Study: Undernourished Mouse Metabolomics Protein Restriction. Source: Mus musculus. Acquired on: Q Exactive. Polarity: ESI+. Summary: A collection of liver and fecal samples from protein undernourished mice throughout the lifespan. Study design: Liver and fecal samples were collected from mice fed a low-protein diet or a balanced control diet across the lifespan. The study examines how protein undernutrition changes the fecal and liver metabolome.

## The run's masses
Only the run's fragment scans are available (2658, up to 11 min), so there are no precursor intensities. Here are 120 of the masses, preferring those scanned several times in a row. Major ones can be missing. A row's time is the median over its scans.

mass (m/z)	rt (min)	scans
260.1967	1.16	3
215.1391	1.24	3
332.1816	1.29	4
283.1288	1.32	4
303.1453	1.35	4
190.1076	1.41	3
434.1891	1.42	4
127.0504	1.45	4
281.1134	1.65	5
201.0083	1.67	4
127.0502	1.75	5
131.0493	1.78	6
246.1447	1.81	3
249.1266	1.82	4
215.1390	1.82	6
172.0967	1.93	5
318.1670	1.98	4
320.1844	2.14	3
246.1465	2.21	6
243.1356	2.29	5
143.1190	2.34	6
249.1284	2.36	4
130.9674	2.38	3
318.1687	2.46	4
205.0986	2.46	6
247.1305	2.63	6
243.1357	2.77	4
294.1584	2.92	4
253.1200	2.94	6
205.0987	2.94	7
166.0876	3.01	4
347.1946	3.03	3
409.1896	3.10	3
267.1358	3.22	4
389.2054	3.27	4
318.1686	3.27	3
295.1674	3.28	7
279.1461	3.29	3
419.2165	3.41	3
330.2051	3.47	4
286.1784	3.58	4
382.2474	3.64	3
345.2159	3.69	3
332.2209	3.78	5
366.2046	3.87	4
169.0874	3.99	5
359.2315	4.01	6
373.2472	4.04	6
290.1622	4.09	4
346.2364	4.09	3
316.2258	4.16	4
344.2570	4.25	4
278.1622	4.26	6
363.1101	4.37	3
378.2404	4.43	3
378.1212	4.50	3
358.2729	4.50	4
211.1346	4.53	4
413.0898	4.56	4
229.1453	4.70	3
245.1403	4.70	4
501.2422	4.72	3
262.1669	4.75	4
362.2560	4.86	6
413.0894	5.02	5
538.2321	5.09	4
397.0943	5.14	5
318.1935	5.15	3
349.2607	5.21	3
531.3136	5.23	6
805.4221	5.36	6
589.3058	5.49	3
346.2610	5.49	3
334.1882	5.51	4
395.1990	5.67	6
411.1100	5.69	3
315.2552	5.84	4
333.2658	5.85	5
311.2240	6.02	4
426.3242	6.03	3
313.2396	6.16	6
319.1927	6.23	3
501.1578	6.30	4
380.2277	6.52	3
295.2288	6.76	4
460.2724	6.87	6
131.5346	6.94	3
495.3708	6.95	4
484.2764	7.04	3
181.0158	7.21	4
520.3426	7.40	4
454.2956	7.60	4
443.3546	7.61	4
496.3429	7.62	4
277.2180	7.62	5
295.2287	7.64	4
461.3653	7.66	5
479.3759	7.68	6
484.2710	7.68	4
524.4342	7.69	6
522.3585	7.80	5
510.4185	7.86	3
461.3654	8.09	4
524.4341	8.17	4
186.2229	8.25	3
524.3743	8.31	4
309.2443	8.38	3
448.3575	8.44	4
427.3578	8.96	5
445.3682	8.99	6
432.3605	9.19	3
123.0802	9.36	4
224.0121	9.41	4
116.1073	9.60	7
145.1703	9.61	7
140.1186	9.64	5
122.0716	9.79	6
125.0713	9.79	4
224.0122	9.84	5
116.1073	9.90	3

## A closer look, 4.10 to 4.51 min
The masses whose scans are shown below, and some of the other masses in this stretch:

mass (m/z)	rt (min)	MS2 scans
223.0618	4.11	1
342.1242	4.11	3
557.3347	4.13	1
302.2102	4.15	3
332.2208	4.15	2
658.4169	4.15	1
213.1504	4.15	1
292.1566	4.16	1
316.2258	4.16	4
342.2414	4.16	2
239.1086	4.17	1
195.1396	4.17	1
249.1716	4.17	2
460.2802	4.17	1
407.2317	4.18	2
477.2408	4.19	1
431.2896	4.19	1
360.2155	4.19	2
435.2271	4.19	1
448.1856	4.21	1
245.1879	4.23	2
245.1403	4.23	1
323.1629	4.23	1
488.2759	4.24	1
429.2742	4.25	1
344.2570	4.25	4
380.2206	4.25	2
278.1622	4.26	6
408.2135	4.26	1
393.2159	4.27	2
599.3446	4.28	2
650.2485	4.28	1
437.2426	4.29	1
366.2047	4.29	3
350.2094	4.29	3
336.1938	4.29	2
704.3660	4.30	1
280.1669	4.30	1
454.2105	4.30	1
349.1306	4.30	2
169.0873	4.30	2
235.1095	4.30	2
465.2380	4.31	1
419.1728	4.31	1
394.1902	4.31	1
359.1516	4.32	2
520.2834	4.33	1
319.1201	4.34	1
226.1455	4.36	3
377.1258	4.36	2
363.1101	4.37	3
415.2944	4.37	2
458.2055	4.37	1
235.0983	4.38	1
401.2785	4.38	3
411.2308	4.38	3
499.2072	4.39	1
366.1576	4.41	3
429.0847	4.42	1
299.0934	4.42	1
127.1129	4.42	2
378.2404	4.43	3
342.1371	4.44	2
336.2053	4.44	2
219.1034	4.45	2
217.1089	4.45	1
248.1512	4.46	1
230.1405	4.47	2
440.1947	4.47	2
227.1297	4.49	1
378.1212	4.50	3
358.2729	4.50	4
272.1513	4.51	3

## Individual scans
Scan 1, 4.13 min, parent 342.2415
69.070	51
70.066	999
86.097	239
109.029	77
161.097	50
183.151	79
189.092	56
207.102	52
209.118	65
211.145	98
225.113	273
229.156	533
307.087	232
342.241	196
C17H32N3O4+; most likely C17H31N3O4 as [M+H]+. No structure assigned. Estimated probability 0.96. Class: Carboxylic acids and derivatives.
Candidates for C17H31N3O4 [M+H]+, with the chance of each: diprotin A, CCC(C)C(N)C(=O)N1CCCC1C(=O)NC(C(=O)O)C(C)CC (27%); Leu-Pro-Ile, CCC(C)C(NC(=O)C1CCCN1C(=O)C(N)CC(C)C)C(=O)O (8%); something else (65%)
Annotated peaks: 69.070 C5H9+; 70.066 C4H8N+; 86.097 C5H12N+; 109.029 C6H5O2+; 161.097 C11H13O+; 183.151 C10H19N2O+ (loss of C7H13NO3); 209.118 C12H17O3+ (loss of C5H15N3O); 211.145 C11H19N2O2+ (loss of C6H13NO2); 225.113 C12H17O4+ (loss of C5H15N3); 229.156 C11H21N2O3+ (loss of C6H11NO); 342.241 C17H32N3O4+ precursor

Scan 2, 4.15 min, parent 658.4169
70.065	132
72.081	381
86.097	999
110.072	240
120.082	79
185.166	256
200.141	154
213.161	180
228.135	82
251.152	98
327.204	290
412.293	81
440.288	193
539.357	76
Ion formula probably C30H56N7O9+. Estimated probability 0.66.
Annotated peaks: 70.065 C4H8N+; 72.081 C4H10N+; 86.097 C5H12N+; 110.072 C5H8N3+; 120.082 C8H10N+; 185.166 C10H21N2O+; 200.141 C9H18N3O2+; 213.161 C11H21N2O2+; 228.135 C10H18N3O3+; 539.357 C26H47N6O6+ (loss of C4H9NO3)

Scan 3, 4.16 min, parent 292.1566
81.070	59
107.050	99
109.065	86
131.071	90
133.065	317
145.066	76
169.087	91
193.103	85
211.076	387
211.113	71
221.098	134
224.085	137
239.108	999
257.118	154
C16H22NO4+; most likely C16H18O4 as [M+NH4]+. No structure assigned. Estimated probability 0.73.
Candidates for C16H18O4 [M+NH4]+, with the chance of each: OCCc1ccc(O)c(-c2cc(CCO)ccc2O)c1 (33%); something else (67%)
Annotated peaks: 81.070 C6H9+; 107.050 C7H7O+ (loss of C9H15NO3); 109.065 C7H9O+ (loss of C9H13NO3); 131.071 C6H11O3+ (loss of C10H11NO); 133.065 C9H9O+ (loss of C7H13NO3); 145.066 C10H9O+ (loss of C6H13NO3); 169.087 C9H13O3+ (loss of C7H9NO); 193.103 C15H13+; 211.076 C14H11O2+; 211.113 C15H15O+; 221.098 C16H13O+; 224.085 C15H12O2+•; 239.108 C16H15O2+ (loss of 2 H2O + NH3); 257.118 C16H17O3+ (loss of H2O + NH3)

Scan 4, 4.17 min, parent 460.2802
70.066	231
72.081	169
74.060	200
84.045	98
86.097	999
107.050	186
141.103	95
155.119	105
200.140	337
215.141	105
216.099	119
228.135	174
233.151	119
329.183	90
Tentatively CCC(C)C(NC(=O)C(NC(=O)C(CC(N)=O)NC(=O)C(N)CC(C)C)C(C)O)C(=O)O or a related isomer (C20H37N5O7, [M+H]+). Estimated probability 0.51.
Annotated peaks: 70.066 C4H8N+; 72.081 C4H10N+; 74.060 C3H8NO+; 84.045 C4H6NO+; 86.097 C5H12N+; 107.050 C7H7O+; 141.103 C7H13N2O+; 155.119 C8H15N2O+; 200.140 C9H18N3O2+; 215.141 C10H19N2O3+; 216.099 C8H14N3O4+; 228.135 C10H18N3O3+; 233.151 C10H21N2O4+; 329.183 C14H25N4O5+ (loss of C6H13NO2)

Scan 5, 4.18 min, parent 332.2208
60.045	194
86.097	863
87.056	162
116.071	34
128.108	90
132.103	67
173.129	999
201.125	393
C15H30N3O5+; most likely C15H29N3O5 as [M+H]+. No structure assigned. Estimated probability 0.99. Class: Carboxylic acids and derivatives.
Candidates for C15H29N3O5 [M+H]+, with the chance of each: Ser-Ile-Ile, CCC(C)C(NC(=O)C(NC(=O)C(N)CO)C(C)CC)C(=O)O (16%); Ser-Ile-Leu, CCC(C)C(NC(=O)C(N)CO)C(=O)NC(CC(C)C)C(=O)O (10%); Ser-Leu-Leu, CC(C)CC(NC(=O)C(CC(C)C)NC(=O)C(N)CO)C(=O)O (4%); Ser-Leu-Ile, CCC(C)C(NC(=O)C(CC(C)C)NC(=O)C(N)CO)C(=O)O (4%); something else (66%)
Annotated peaks: 60.045 C2H6NO+; 86.097 C5H12N+; 87.056 C3H7N2O+; 128.108 C7H14NO+; 132.103 C6H14NO2+; 173.129 C8H17N2O2+ (loss of C7H13NO3); 201.125 C9H17N2O3+ (loss of C6H13NO2)

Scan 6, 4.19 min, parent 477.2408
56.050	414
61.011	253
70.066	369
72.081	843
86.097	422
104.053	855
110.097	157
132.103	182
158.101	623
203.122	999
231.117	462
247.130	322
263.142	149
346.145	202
C20H37N4O7S+; most likely C20H36N4O7S as [M+H]+. No structure assigned. Estimated probability 1.00. Class: Carboxylic acids and derivatives.
Annotated peaks: 56.050 C3H6N+; 61.011 C2H5S+; 70.066 C4H8N+; 72.081 C4H10N+; 86.097 C5H12N+; 104.053 C4H10NS+; 110.097 C7H12N+; 132.103 C6H14NO2+; 158.101 C8H16NS+; 203.122 C9H19N2OS+; 247.130 C10H19N2O5+; 263.142 C11H23N2O3S+; 346.145 C14H24N3O5S+ (loss of C6H13NO2)

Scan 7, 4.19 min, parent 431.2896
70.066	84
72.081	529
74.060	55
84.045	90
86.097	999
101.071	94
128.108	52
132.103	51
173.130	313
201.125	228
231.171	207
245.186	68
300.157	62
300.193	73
C20H39N4O6+; most likely C20H38N4O6 as [M+H]+. No structure assigned. Estimated probability 0.96.
Annotated peaks: 70.066 C4H8N+; 72.081 C4H10N+; 74.060 C3H8NO+; 84.045 C4H6NO+; 86.097 C5H12N+; 101.071 C4H9N2O+; 128.108 C7H14NO+; 132.103 C6H14NO2+; 173.130 C8H17N2O2+; 201.125 C9H17N2O3+; 231.171 C11H23N2O3+; 245.186 C12H25N2O3+ (loss of C8H14N2O3); 300.157 C13H22N3O5+ (loss of C7H17NO); 300.193 C14H26N3O4+ (loss of C6H13NO2)

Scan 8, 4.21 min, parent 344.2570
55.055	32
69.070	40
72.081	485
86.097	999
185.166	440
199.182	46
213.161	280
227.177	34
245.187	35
C17H34N3O4+; most likely C17H33N3O4 as [M+H]+. No structure assigned. Estimated probability 0.99. Class: Polypeptides.
Candidates for C17H33N3O4 [M+H]+, with the chance of each: Val-Ile-Ile, CCC(C)C(NC(=O)C(NC(=O)C(N)C(C)C)C(C)CC)C(=O)O (6%); Val-Ile-Leu, CCC(C)C(NC(=O)C(N)C(C)C)C(=O)NC(CC(C)C)C(=O)O (4%); Val-Leu-Ile, CCC(C)C(NC(=O)C(CC(C)C)NC(=O)C(N)C(C)C)C(=O)O (3%); something else (87%)
Annotated peaks: 72.081 C4H10N+; 86.097 C5H12N+; 185.166 C10H21N2O+ (loss of C7H13NO3); 199.182 C11H23N2O+ (loss of C6H11NO3); 213.161 C11H21N2O2+ (loss of C6H13NO2)

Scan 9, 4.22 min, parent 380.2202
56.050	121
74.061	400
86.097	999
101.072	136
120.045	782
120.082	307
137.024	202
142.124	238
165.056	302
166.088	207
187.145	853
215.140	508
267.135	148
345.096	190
Tentatively Thr-Ile-Phe, CCC(C)C(NC(=O)C(N)C(C)O)C(=O)NC(Cc1ccccc1)C(=O)O or a related isomer (C19H29N3O5, [M+H]+). Estimated probability 0.52. Class: Polypeptides.
Annotated peaks: 56.050 C3H6N+; 74.061 C3H8NO+; 86.097 C5H12N+; 101.072 C4H9N2O+; 120.045 C7H6NO+; 120.082 C8H10N+; 137.024 C7H5O3+; 142.124 C8H16NO+; 165.056 C9H9O3+; 166.088 C9H12NO2+; 187.145 C9H19N2O2+ (loss of C10H11NO3); 215.140 C10H19N2O3+ (loss of C9H11NO2); 267.135 C13H19N2O4+ (loss of C6H11NO)

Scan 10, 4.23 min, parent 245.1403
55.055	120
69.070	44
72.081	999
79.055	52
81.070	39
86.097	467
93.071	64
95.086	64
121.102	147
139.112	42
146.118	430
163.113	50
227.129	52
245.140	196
Low-mass fragments fit 121.102 C9H13+, 95.086 C7H11+, 93.071 C7H9+, 86.097 C5H12N+, 79.055 C6H7+, 72.081 C4H10N+, 55.055 C4H7+.

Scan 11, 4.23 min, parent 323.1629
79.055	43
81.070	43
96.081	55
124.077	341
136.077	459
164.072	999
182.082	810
Ion formula probably C16H23N2O5+. Estimated probability 0.51.
Annotated peaks: 79.055 C6H7+; 81.070 C6H9+; 96.081 C6H10N+; 124.077 C7H10NO+ (loss of C9H13NO4); 136.077 C8H10NO+ (loss of C8H13NO4); 164.072 C9H10NO2+ (loss of C7H13NO3); 182.082 C9H12NO3+ (loss of C7H11NO2)

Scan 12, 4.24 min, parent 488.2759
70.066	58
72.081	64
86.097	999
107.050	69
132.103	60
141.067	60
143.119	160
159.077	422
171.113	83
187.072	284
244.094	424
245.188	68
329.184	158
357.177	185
C21H38N5O8+; most likely C21H37N5O8 as [M+H]+. No structure assigned. Estimated probability 0.98.
Annotated peaks: 70.066 C4H8N+; 72.081 C4H10N+; 86.097 C5H12N+; 107.050 C7H7O+; 132.103 C6H14NO2+; 141.067 C6H9N2O2+; 143.119 C7H15N2O+; 159.077 C6H11N2O3+; 171.113 C8H15N2O2+; 187.072 C7H11N2O4+; 244.094 C9H14N3O5+; 245.188 C12H25N2O3+; 329.184 C14H25N4O5+ (loss of C7H13NO3); 357.177 C15H25N4O6+ (loss of C6H13NO2)

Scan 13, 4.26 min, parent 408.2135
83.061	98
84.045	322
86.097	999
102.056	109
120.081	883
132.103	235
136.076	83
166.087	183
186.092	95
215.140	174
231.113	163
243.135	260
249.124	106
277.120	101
C20H30N3O6+; most likely C20H29N3O6 as [M+H]+. No structure assigned. Estimated probability 0.98. Class: Polypeptides.
Candidates for C20H29N3O6 [M+H]+, with the chance of each: Glu-Phe-Ile, CCC(C)C(NC(=O)C(Cc1ccccc1)NC(=O)C(N)CCC(=O)O)C(=O)O (10%); Glu-Ile-Phe, CCC(C)C(NC(=O)C(N)CCC(=O)O)C(=O)NC(Cc1ccccc1)C(=O)O (7%); something else (83%)
Annotated peaks: 83.061 C4H7N2+; 84.045 C4H6NO+; 86.097 C5H12N+; 102.056 C4H8NO2+; 120.081 C8H10N+; 132.103 C6H14NO2+; 136.076 C8H10NO+; 166.087 C9H12NO2+; 186.092 C12H12NO+; 215.140 C10H19N2O3+ (loss of C10H11NO3); 231.113 C13H15N2O2+ (loss of C7H15NO4); 243.135 C11H19N2O4+ (loss of C9H11NO2); 249.124 C13H17N2O3+ (loss of C7H13NO3); 277.120 C14H17N2O4+ (loss of C6H13NO2)

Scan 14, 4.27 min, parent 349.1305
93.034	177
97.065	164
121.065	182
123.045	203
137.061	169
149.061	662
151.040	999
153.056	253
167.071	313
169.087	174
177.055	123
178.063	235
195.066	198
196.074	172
Composition C18H21O7+; not identified further. Estimated probability 1.00.
Annotated peaks: 93.034 C6H5O+; 97.065 C6H9O+; 121.065 C8H9O+; 123.045 C7H7O2+; 137.061 C8H9O2+; 149.061 C9H9O2+; 151.040 C8H7O3+ (loss of C10H14O4); 153.056 C8H9O3+ (loss of C10H12O4); 167.071 C9H11O3+ (loss of C9H10O4); 169.087 C9H13O3+ (loss of C9H8O4); 177.055 C10H9O3+ (loss of C8H12O4); 178.063 C10H10O3+•; 195.066 C10H11O4+ (loss of C8H10O3); 196.074 C10H12O4+•

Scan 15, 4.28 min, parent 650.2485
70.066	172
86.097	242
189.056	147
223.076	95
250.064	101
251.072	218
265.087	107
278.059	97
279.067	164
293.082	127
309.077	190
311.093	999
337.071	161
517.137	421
Ion formula probably C31H40NO14+. Estimated probability 0.71.
Annotated peaks: 189.056 C11H9O3+; 223.076 C15H11O2+; 250.064 C16H10O3+•; 251.072 C16H11O3+; 265.087 C17H13O3+; 279.067 C17H11O4+; 293.082 C18H13O4+; 309.077 C18H13O5+; 311.093 C18H15O5+; 337.071 C19H13O6+; 517.137 C25H25O12+ (loss of C6H15NO2)

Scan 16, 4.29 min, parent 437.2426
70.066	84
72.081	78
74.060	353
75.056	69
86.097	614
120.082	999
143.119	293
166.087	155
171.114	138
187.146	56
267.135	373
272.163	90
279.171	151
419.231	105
C21H33N4O6+; most likely C21H32N4O6 as [M+H]+. No structure assigned. Estimated probability 0.97. Class: Polypeptides.
Candidates for C21H32N4O6 [M+H]+, with the chance of each: CC(C)CC(NC(=O)CN)C(=O)NC(C(=O)NC(Cc1ccccc1)C(=O)O)C(C)O (in silico) (13%); something else (87%)
Annotated peaks: 70.066 C4H8N+; 72.081 C4H10N+; 74.060 C3H8NO+; 75.056 C2H7N2O+; 86.097 C5H12N+; 120.082 C8H10N+; 143.119 C7H15N2O+; 166.087 C9H12NO2+; 171.114 C8H15N2O2+; 187.146 C9H19N2O2+; 267.135 C13H19N2O4+ (loss of C8H14N2O2); 272.163 C12H22N3O4+ (loss of C9H11NO2); 279.171 C15H23N2O3+ (loss of C6H10N2O3); 419.231 C21H31N4O5+ (loss of H2O)

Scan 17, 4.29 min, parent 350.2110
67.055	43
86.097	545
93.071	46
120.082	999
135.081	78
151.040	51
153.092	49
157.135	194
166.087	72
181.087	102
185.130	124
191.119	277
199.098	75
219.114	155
C18H28N3O4+; most likely C18H27N3O4 as [M+H]+. No structure assigned. Estimated probability 0.95.
Candidates for C18H27N3O4 [M+H]+, with the chance of each: Ala-Phe-Leu, CC(C)CC(NC(=O)C(Cc1ccccc1)NC(=O)C(C)N)C(=O)O (8%); Ala-Phe-Ile, CCC(C)C(NC(=O)C(Cc1ccccc1)NC(=O)C(C)N)C(=O)O (4%); something else (88%)
Annotated peaks: 67.055 C5H7+; 86.097 C5H12N+; 93.071 C7H9+; 120.082 C8H10N+; 135.081 C9H11O+; 151.040 C8H7O3+ (loss of C10H21N3O); 153.092 C9H13O2+ (loss of C9H15N3O2); 157.135 C8H17N2O+ (loss of C10H11NO3); 166.087 C9H12NO2+ (loss of C9H16N2O2); 181.087 C10H13O3+ (loss of C8H15N3O); 185.130 C9H17N2O2+ (loss of C9H11NO2); 191.119 C11H15N2O+ (loss of C7H13NO3); 199.098 C10H15O4+ (loss of C8H13N3); 219.114 C12H15N2O2+ (loss of C6H13NO2)

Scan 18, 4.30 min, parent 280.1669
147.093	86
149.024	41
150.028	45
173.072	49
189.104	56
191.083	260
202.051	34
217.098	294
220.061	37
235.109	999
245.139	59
Ion formula probably C14H22N3O3+. Estimated probability 0.86.
Annotated peaks: 147.093 C9H11N2+ (loss of C5H11NO3); 149.024 C8H5O3+ (loss of C6H17N3); 189.104 C11H13N2O+ (loss of C3H9NO2); 191.083 C10H11N2O2+ (loss of C4H11NO); 217.098 C12H13N2O2+; 235.109 C12H15N2O3+ (loss of C2H7N)

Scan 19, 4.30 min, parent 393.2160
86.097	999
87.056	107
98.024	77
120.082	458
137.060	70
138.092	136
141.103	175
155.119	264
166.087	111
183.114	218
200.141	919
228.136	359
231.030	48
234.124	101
Tentatively Asn-Ile-Phe, CCC(C)C(NC(=O)C(N)CC(N)=O)C(=O)NC(Cc1ccccc1)C(=O)O or a related isomer (C19H28N4O5, [M+H]+). Estimated probability 0.52. Class: Polypeptides.
Candidates for C19H28N4O5 [M+H]+, with the chance of each: Asn-Ile-Phe, CCC(C)C(NC(=O)C(N)CC(N)=O)C(=O)NC(Cc1ccccc1)C(=O)O (10%); Asn-Leu-Phe, CC(C)CC(NC(=O)C(N)CC(N)=O)C(=O)NC(Cc1ccccc1)C(=O)O (8%); something else (82%)
Annotated peaks: 86.097 C5H12N+; 87.056 C3H7N2O+; 98.024 C4H4NO2+; 120.082 C8H10N+; 137.060 C8H9O2+; 138.092 C8H12NO+; 141.103 C7H13N2O+; 155.119 C8H15N2O+; 166.087 C9H12NO2+; 183.114 C9H15N2O2+; 200.141 C9H18N3O2+ (loss of C10H11NO3); 228.136 C10H18N3O3+ (loss of C9H11NO2); 234.124 C12H16N3O2+ (loss of C7H13NO3)

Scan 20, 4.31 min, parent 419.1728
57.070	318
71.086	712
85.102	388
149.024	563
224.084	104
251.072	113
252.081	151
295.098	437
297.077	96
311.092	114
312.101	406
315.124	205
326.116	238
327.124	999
Low-mass fragments fit 85.102 C6H13+, 71.086 C5H11+, 57.070 C4H9+.

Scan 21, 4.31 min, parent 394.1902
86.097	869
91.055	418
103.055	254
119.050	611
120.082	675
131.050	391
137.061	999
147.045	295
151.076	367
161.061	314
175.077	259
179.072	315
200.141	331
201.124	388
Composition C20H28NO7+; not identified further. Estimated probability 1.00.
Annotated peaks: 91.055 C7H7+; 103.055 C8H7+; 119.050 C8H7O+; 131.050 C9H7O+; 137.061 C8H9O2+; 147.045 C9H7O2+; 151.076 C9H11O2+; 161.061 C10H9O2+; 175.077 C11H11O2+; 179.072 C10H11O3+

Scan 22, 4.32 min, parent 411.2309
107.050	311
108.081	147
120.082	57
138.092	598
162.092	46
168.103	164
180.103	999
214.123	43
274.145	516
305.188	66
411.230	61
C24H31N2O4+; most likely C24H30N2O4 as [M+H]+. No structure assigned. Estimated probability 0.89.
Annotated peaks: 107.050 C7H7O+; 108.081 C7H10N+; 120.082 C8H10N+; 138.092 C8H12NO+; 162.092 C10H12NO+; 168.103 C9H14NO2+; 180.103 C10H14NO2+; 214.123 C14H16NO+ (loss of C10H15NO3); 274.145 C16H20NO3+ (loss of C8H11NO); 305.188 C17H25N2O3+ (loss of C7H6O); 411.230 C24H31N2O4+ precursor

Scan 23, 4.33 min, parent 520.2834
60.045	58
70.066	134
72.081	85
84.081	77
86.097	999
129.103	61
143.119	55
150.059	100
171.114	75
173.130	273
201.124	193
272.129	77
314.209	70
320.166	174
C22H42N5O7S+; most likely C22H41N5O7S as [M+H]+. No structure assigned. Estimated probability 0.97. Class: Polypeptides.
Annotated peaks: 60.045 C2H6NO+; 70.066 C4H8N+; 72.081 C4H10N+; 84.081 C5H10N+; 86.097 C5H12N+; 129.103 C6H13N2O+; 143.119 C7H15N2O+; 150.059 C5H12NO2S+; 171.114 C8H15N2O2+; 173.130 C8H17N2O2+; 201.124 C9H17N2O3+; 314.209 C15H28N3O4+; 320.166 C13H26N3O4S+

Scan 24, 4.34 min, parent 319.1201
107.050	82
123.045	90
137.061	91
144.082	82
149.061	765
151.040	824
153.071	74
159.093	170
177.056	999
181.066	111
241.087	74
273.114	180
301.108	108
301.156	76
C17H19O6+; most likely C17H18O6 as [M+H]+. No structure assigned. Estimated probability 0.96.
Candidates for C17H18O6 [M+H]+, with the chance of each: COc1cc(C(=O)C(CO)c2ccc(O)c(OC)c2)ccc1O (41%); Erone, COc1cc(C(=O)C(CO)Oc2ccccc2OC)ccc1O (18%); COc1ccc(C(=O)C(O)Cc2ccc(O)c(OC)c2)c(O)c1 (7%); COc1ccc(O)c(C(=O)C(CO)c2ccc(OC)c(O)c2)c1 (4%); something else (30%)
Annotated peaks: 107.050 C7H7O+; 123.045 C7H7O2+ (loss of C10H12O4); 137.061 C8H9O2+ (loss of C9H10O4); 149.061 C9H9O2+ (loss of C8H10O4); 151.040 C8H7O3+ (loss of C9H12O3); 153.071 C12H9+ (loss of C5H10O6); 177.056 C10H9O3+ (loss of C7H10O3); 181.066 C13H9O+ (loss of C4H10O5); 241.087 C15H13O3+ (loss of C2H6O3); 273.114 C16H17O4+ (loss of CH2O2); 301.108 C17H17O5+ (loss of H2O)

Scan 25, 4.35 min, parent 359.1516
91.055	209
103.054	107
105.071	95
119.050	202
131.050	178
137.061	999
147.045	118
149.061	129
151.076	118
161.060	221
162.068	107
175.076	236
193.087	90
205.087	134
Tentatively COc1cc(C(O)C(CO)Oc2ccc(C=CCO)cc2OC)ccc1O (C20H24O7, [M+H-H2O]+). Estimated probability 0.56.
Candidates for C20H24O7 [M+H-H2O]+, with the chance of each: COc1cc(C(O)C(CO)Oc2ccc(C=CCO)cc2OC)ccc1O (56%); something else (44%)
Annotated peaks: 91.055 C7H7+; 103.054 C8H7+; 105.071 C8H9+; 119.050 C8H7O+; 131.050 C9H7O+; 137.061 C8H9O2+; 147.045 C9H7O2+; 149.061 C9H9O2+; 151.076 C9H11O2+; 161.060 C10H9O2+ (loss of C10H14O4); 162.068 C10H10O2+•; 175.076 C11H11O2+ (loss of C9H12O4); 193.087 C11H13O3+ (loss of C9H10O3); 205.087 C12H13O3+ (loss of C8H10O3)

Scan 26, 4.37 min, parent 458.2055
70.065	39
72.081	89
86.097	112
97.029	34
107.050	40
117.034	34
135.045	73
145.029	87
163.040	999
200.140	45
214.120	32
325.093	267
Composition C21H32NO10+; not identified further. Estimated probability 1.00. Class: Cinnamic acids and derivatives.
Annotated peaks: 107.050 C7H7O+; 135.045 C8H7O2+; 145.029 C9H5O2+; 163.040 C9H7O3+; 325.093 C15H17O8+ (loss of C6H15NO2)

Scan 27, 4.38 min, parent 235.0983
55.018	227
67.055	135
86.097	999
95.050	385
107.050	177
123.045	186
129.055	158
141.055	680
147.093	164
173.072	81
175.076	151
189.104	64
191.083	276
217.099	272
Neutral losses: C2H4O2 to 175.076. Low-mass fragments fit 67.055 C5H7+, 55.018 C3H3O+.

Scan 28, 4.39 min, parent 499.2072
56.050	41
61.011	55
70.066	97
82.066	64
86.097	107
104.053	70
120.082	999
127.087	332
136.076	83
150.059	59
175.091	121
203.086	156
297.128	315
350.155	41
C22H35N4O5S2+; most likely C22H34N4O5S2 as [M+H]+. No structure assigned. Estimated probability 0.79.
Candidates for C22H34N4O5S2 [M+H]+, with the chance of each: CSCCC(NC(=O)C(Cc1ccccc1)NC(=O)C(NC(=O)C(N)CS)C(C)C)C(=O)O (10%); CSCCC(NC(=O)C(Cc1ccccc1)NC(=O)C(CCSC)NC(=O)C(C)N)C(=O)O (in silico) (3%); something else (87%)
Annotated peaks: 56.050 C3H6N+; 61.011 C2H5S+; 70.066 C4H8N+; 82.066 C5H8N+; 86.097 C5H12N+; 104.053 C4H10NS+; 120.082 C8H10N+; 127.087 C6H11N2O+; 136.076 C8H10NO+; 150.059 C5H12NO2S+; 175.091 C7H15N2OS+; 297.128 C14H21N2O3S+; 350.155 C17H24N3O3S+ (loss of C5H11NO2S)

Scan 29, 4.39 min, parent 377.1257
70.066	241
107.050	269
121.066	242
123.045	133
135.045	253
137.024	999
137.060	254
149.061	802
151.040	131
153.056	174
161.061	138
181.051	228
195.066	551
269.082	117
Candidate ion formulas, none certain: C11H27N2O8P2+ 0.16. Low-mass fragments fit 70.066 C4H8N+.

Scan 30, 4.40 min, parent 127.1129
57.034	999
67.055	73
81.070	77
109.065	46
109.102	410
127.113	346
C8H15O+; most likely C8H14O as [M+H]+. No structure assigned. Estimated probability 0.87. Class: Organooxygen compounds.
Candidates for C8H14O [M+H]+, with the chance of each: octenal, CCCCCC=CC=O (48%); oct-6-en-3-one, CC=CCCC(=O)CC (7%); 5-methylhept-2-enal, CCC(C)CC=CC=O (3%); something else (42%)
Annotated peaks: 57.034 C3H5O+ (loss of C5H10); 67.055 C5H7+ (loss of C3H8O); 81.070 C6H9+ (loss of C2H6O); 109.102 C8H13+ (loss of H2O); 127.113 C8H15O+ precursor

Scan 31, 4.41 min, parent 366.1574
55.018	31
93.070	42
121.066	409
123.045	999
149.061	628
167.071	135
C18H24NO7+; most likely C18H20O7 as [M+NH4]+. No structure assigned. Estimated probability 0.92.
Annotated peaks: 93.070 C7H9+; 121.066 C8H9O+; 123.045 C7H7O2+; 149.061 C9H9O2+; 167.071 C9H11O3+ (loss of C9H13NO4)

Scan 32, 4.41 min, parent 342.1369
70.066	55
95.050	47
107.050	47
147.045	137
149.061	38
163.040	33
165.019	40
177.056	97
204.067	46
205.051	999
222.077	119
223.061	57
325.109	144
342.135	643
[M+H]+ of C19H19NO5, probably O=C1CC(c2ccc(O)cc2)Oc2cc(O)c(C3CCCN3)c(O)c21. Estimated probability 0.74. Class: Flavonoids.
Candidates for C19H19NO5 [M+H]+, with the chance of each: O=C1CC(c2ccc(O)cc2)Oc2cc(O)c(C3CCCN3)c(O)c21 (74%); something else (26%)
Annotated peaks: 70.066 C4H8N+ pyrrolinium (proline/pyrrolidine immonium); 95.050 C6H7O+; 107.050 C7H7O+; 147.045 C9H7O2+ (loss of C10H13NO3); 177.056 C10H9O3+ (loss of C9H11NO2); 204.067 C11H10NO3+ (loss of C8H10O2); 205.051 C11H9O4+ (loss of C8H11NO); 222.077 C11H12NO4+ (loss of C8H8O); 223.061 C11H11O5+ (loss of C8H9N); 325.109 C19H17O5+ (loss of NH3); 342.135 C19H20NO5+ precursor

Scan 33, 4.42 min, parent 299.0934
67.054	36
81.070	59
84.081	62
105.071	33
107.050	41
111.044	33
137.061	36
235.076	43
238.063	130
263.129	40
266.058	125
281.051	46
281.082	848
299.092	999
C17H15O5+; most likely C17H14O5 as [M+H]+. No structure assigned. Estimated probability 0.75.
Annotated peaks: 67.054 C5H7+; 81.070 C6H9+; 107.050 C7H7O+ (loss of C10H8O4); 137.061 C8H9O2+ (loss of C9H6O3); 235.076 C16H11O2+ (loss of CH2O2 + H2O); 238.063 C15H10O3+•; 266.058 C16H10O4+•; 281.082 C17H13O4+ (loss of H2O); 299.092 C17H15O5+ precursor

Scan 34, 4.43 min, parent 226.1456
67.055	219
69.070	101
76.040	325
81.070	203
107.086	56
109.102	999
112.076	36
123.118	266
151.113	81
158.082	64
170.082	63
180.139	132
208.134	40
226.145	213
Composition C12H20NO3+; not identified further. Estimated probability 1.00. Class: Carboxylic acids and derivatives.
Annotated peaks: 67.055 C5H7+ (loss of C7H13NO3); 69.070 C5H9+ (loss of C7H11NO3); 76.040 C2H6NO2+ (loss of C10H14O); 81.070 C6H9+ (loss of C6H11NO3); 107.086 C8H11+ (loss of C4H9NO3); 109.102 C8H13+ (loss of C4H7NO3); 123.118 C9H15+ (loss of C3H5NO3); 151.113 C10H15O+ (loss of C2H5NO2); 158.082 C7H12NO3+ (loss of C5H8); 170.082 C8H12NO3+ (loss of C4H8); 180.139 C11H18NO+ (loss of CH2O2); 226.145 C12H20NO3+ precursor

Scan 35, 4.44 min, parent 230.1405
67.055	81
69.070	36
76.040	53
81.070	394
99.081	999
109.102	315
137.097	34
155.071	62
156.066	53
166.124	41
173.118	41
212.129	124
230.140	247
Composition C11H20NO4+; not identified further. Estimated probability 1.00. Class: Carboxylic acids and derivatives.
Annotated peaks: 67.055 C5H7+ (loss of C6H13NO4); 76.040 C2H6NO2+ (loss of C9H14O2); 81.070 C6H9+ (loss of C5H11NO4); 99.081 C6H11O+ (loss of C5H9NO3); 109.102 C8H13+ (loss of C3H7NO4); 155.071 C8H11O3+ (loss of C3H9NO); 156.066 C7H10NO3+ (loss of C4H10O); 166.124 C10H16NO+ (loss of CH2O2 + H2O); 173.118 C9H17O3+ (loss of C2H3NO); 212.129 C11H18NO3+ (loss of H2O); 230.140 C11H20NO4+ precursor

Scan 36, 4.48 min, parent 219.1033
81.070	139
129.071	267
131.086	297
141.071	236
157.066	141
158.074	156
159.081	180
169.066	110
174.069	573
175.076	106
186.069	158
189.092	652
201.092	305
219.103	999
Composition C13H15O3+; not identified further. Estimated probability 1.00.
Annotated peaks: 81.070 C6H9+ (loss of C7H6O3); 129.071 C10H9+ (loss of C3H6O3); 131.086 C10H11+ (loss of C3H4O3); 141.071 C11H9+ (loss of C2H6O3); 157.066 C11H9O+ (loss of C2H6O2); 158.074 C11H10O+•; 159.081 C11H11O+ (loss of C2H4O2); 169.066 C12H9O+; 174.069 C11H10O2+•; 175.076 C11H11O2+ (loss of C2H4O); 186.069 C12H10O2+•; 189.092 C12H13O2+ (loss of CH2O); 201.092 C13H13O2+ (loss of H2O); 219.103 C13H15O3+ precursor

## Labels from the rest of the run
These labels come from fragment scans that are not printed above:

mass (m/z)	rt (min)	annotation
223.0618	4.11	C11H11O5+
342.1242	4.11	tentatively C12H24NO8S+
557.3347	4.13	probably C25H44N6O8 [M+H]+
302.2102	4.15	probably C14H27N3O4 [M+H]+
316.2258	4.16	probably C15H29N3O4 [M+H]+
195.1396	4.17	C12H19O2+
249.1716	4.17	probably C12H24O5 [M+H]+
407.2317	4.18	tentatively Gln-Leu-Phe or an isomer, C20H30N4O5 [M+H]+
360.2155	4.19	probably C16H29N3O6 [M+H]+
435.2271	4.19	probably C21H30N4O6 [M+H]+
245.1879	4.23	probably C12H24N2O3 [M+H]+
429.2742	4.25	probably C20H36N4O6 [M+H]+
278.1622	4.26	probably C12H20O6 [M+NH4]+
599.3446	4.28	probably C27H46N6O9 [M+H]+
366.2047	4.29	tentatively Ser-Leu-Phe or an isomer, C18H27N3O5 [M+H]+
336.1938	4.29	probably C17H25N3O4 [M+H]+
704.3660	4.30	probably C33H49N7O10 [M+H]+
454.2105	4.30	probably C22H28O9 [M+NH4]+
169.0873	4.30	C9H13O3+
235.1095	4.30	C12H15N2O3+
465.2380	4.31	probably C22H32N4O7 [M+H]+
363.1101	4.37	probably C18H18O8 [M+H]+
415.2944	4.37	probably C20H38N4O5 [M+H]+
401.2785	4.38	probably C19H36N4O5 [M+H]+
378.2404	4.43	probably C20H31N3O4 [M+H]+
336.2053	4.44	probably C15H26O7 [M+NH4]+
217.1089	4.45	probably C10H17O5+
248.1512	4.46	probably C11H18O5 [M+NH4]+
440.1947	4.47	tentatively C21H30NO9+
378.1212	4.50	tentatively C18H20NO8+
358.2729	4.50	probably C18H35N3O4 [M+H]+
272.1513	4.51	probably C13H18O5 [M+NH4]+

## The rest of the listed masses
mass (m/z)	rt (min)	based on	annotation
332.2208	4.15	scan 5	probably C15H29N3O5 [M+H]+
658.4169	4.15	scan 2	tentatively C30H56N7O9+
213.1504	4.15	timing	probably [M+H-2H2O]+ of the molecule that gives 249.1716 (C12H24O5)
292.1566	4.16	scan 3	probably C16H18O4 [M+NH4]+
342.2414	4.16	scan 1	probably C17H31N3O4 [M+H]+
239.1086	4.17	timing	probably [M+H-2H2O]+ of the molecule that gives 292.1566 (C16H18O4)
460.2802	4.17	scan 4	tentatively CCC(C)C(NC(=O)C(NC(=O)C(CC(N)=O)NC(=O)C(N)CC(C)C)C(C)O)C(=O)O or an isomer, C20H37N5O7 [M+H]+
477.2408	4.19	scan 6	probably C20H36N4O7S [M+H]+
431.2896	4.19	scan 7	probably C20H38N4O6 [M+H]+
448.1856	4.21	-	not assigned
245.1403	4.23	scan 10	not assigned
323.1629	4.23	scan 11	tentatively C16H23N2O5+
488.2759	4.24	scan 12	probably C21H37N5O8 [M+H]+
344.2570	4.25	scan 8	probably C17H33N3O4 [M+H]+
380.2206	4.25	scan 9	tentatively Thr-Ile-Phe or an isomer, C19H29N3O5 [M+H]+
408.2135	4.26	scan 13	probably C20H29N3O6 [M+H]+
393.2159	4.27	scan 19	tentatively Asn-Ile-Phe or an isomer, C19H28N4O5 [M+H]+
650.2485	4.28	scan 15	tentatively C31H40NO14+
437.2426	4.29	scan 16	probably C21H32N4O6 [M+H]+
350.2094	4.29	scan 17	probably C18H27N3O4 [M+H]+
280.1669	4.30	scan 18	tentatively C14H22N3O3+
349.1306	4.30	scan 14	C18H21O7+
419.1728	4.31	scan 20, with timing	probably [M+H-H2O]+ of the molecule that gives 454.2105 (C22H28O9)
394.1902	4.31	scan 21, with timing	probably [M+NH4]+ of the molecule that gives 359.1516 (tentatively COc1cc(C(O)C(CO)Oc2ccc(C=CCO)cc2OC)ccc1O)
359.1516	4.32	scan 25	tentatively COc1cc(C(O)C(CO)Oc2ccc(C=CCO)cc2OC)ccc1O, C20H24O7 [M+H-H2O]+
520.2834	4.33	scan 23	probably C22H41N5O7S [M+H]+
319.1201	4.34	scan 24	probably C17H18O6 [M+H]+
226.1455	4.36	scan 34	C12H20NO3+
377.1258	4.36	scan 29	not assigned
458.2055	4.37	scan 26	C21H32NO10+
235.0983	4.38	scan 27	not assigned
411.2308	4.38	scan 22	probably C24H30N2O4 [M+H]+
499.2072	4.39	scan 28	probably C22H34N4O5S2 [M+H]+
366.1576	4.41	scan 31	probably C18H20O7 [M+NH4]+
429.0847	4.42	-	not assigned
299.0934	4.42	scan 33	probably C17H14O5 [M+H]+
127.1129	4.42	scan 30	probably C8H14O [M+H]+
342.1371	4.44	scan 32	likely O=C1CC(c2ccc(O)cc2)Oc2cc(O)c(C3CCCN3)c(O)c21, C19H19NO5 [M+H]+
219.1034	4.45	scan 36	C13H15O3+
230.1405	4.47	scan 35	C11H20NO4+
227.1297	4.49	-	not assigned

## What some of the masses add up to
- At 4.16 min, 2 masses probably come from one molecule, C16H18O4: 292.1566 [M+NH4]+ and 239.1086 [M+H-2H2O]+.
- At 4.17 min, 2 masses probably come from one molecule, C12H24O5: 249.1716 [M+H]+ and 213.1504 [M+H-2H2O]+.
- At 4.30 min, 2 masses probably come from one molecule, C22H28O9: 454.2105 [M+NH4]+ and 419.1728 [M+H-H2O]+.
- At 4.32 min, 2 masses probably come from one molecule, tentatively COc1cc(C(O)C(CO)Oc2ccc(C=CCO)cc2OC)ccc1O (C20H24O7): 359.1516 [M+H-H2O]+ and 394.1902 [M+NH4]+.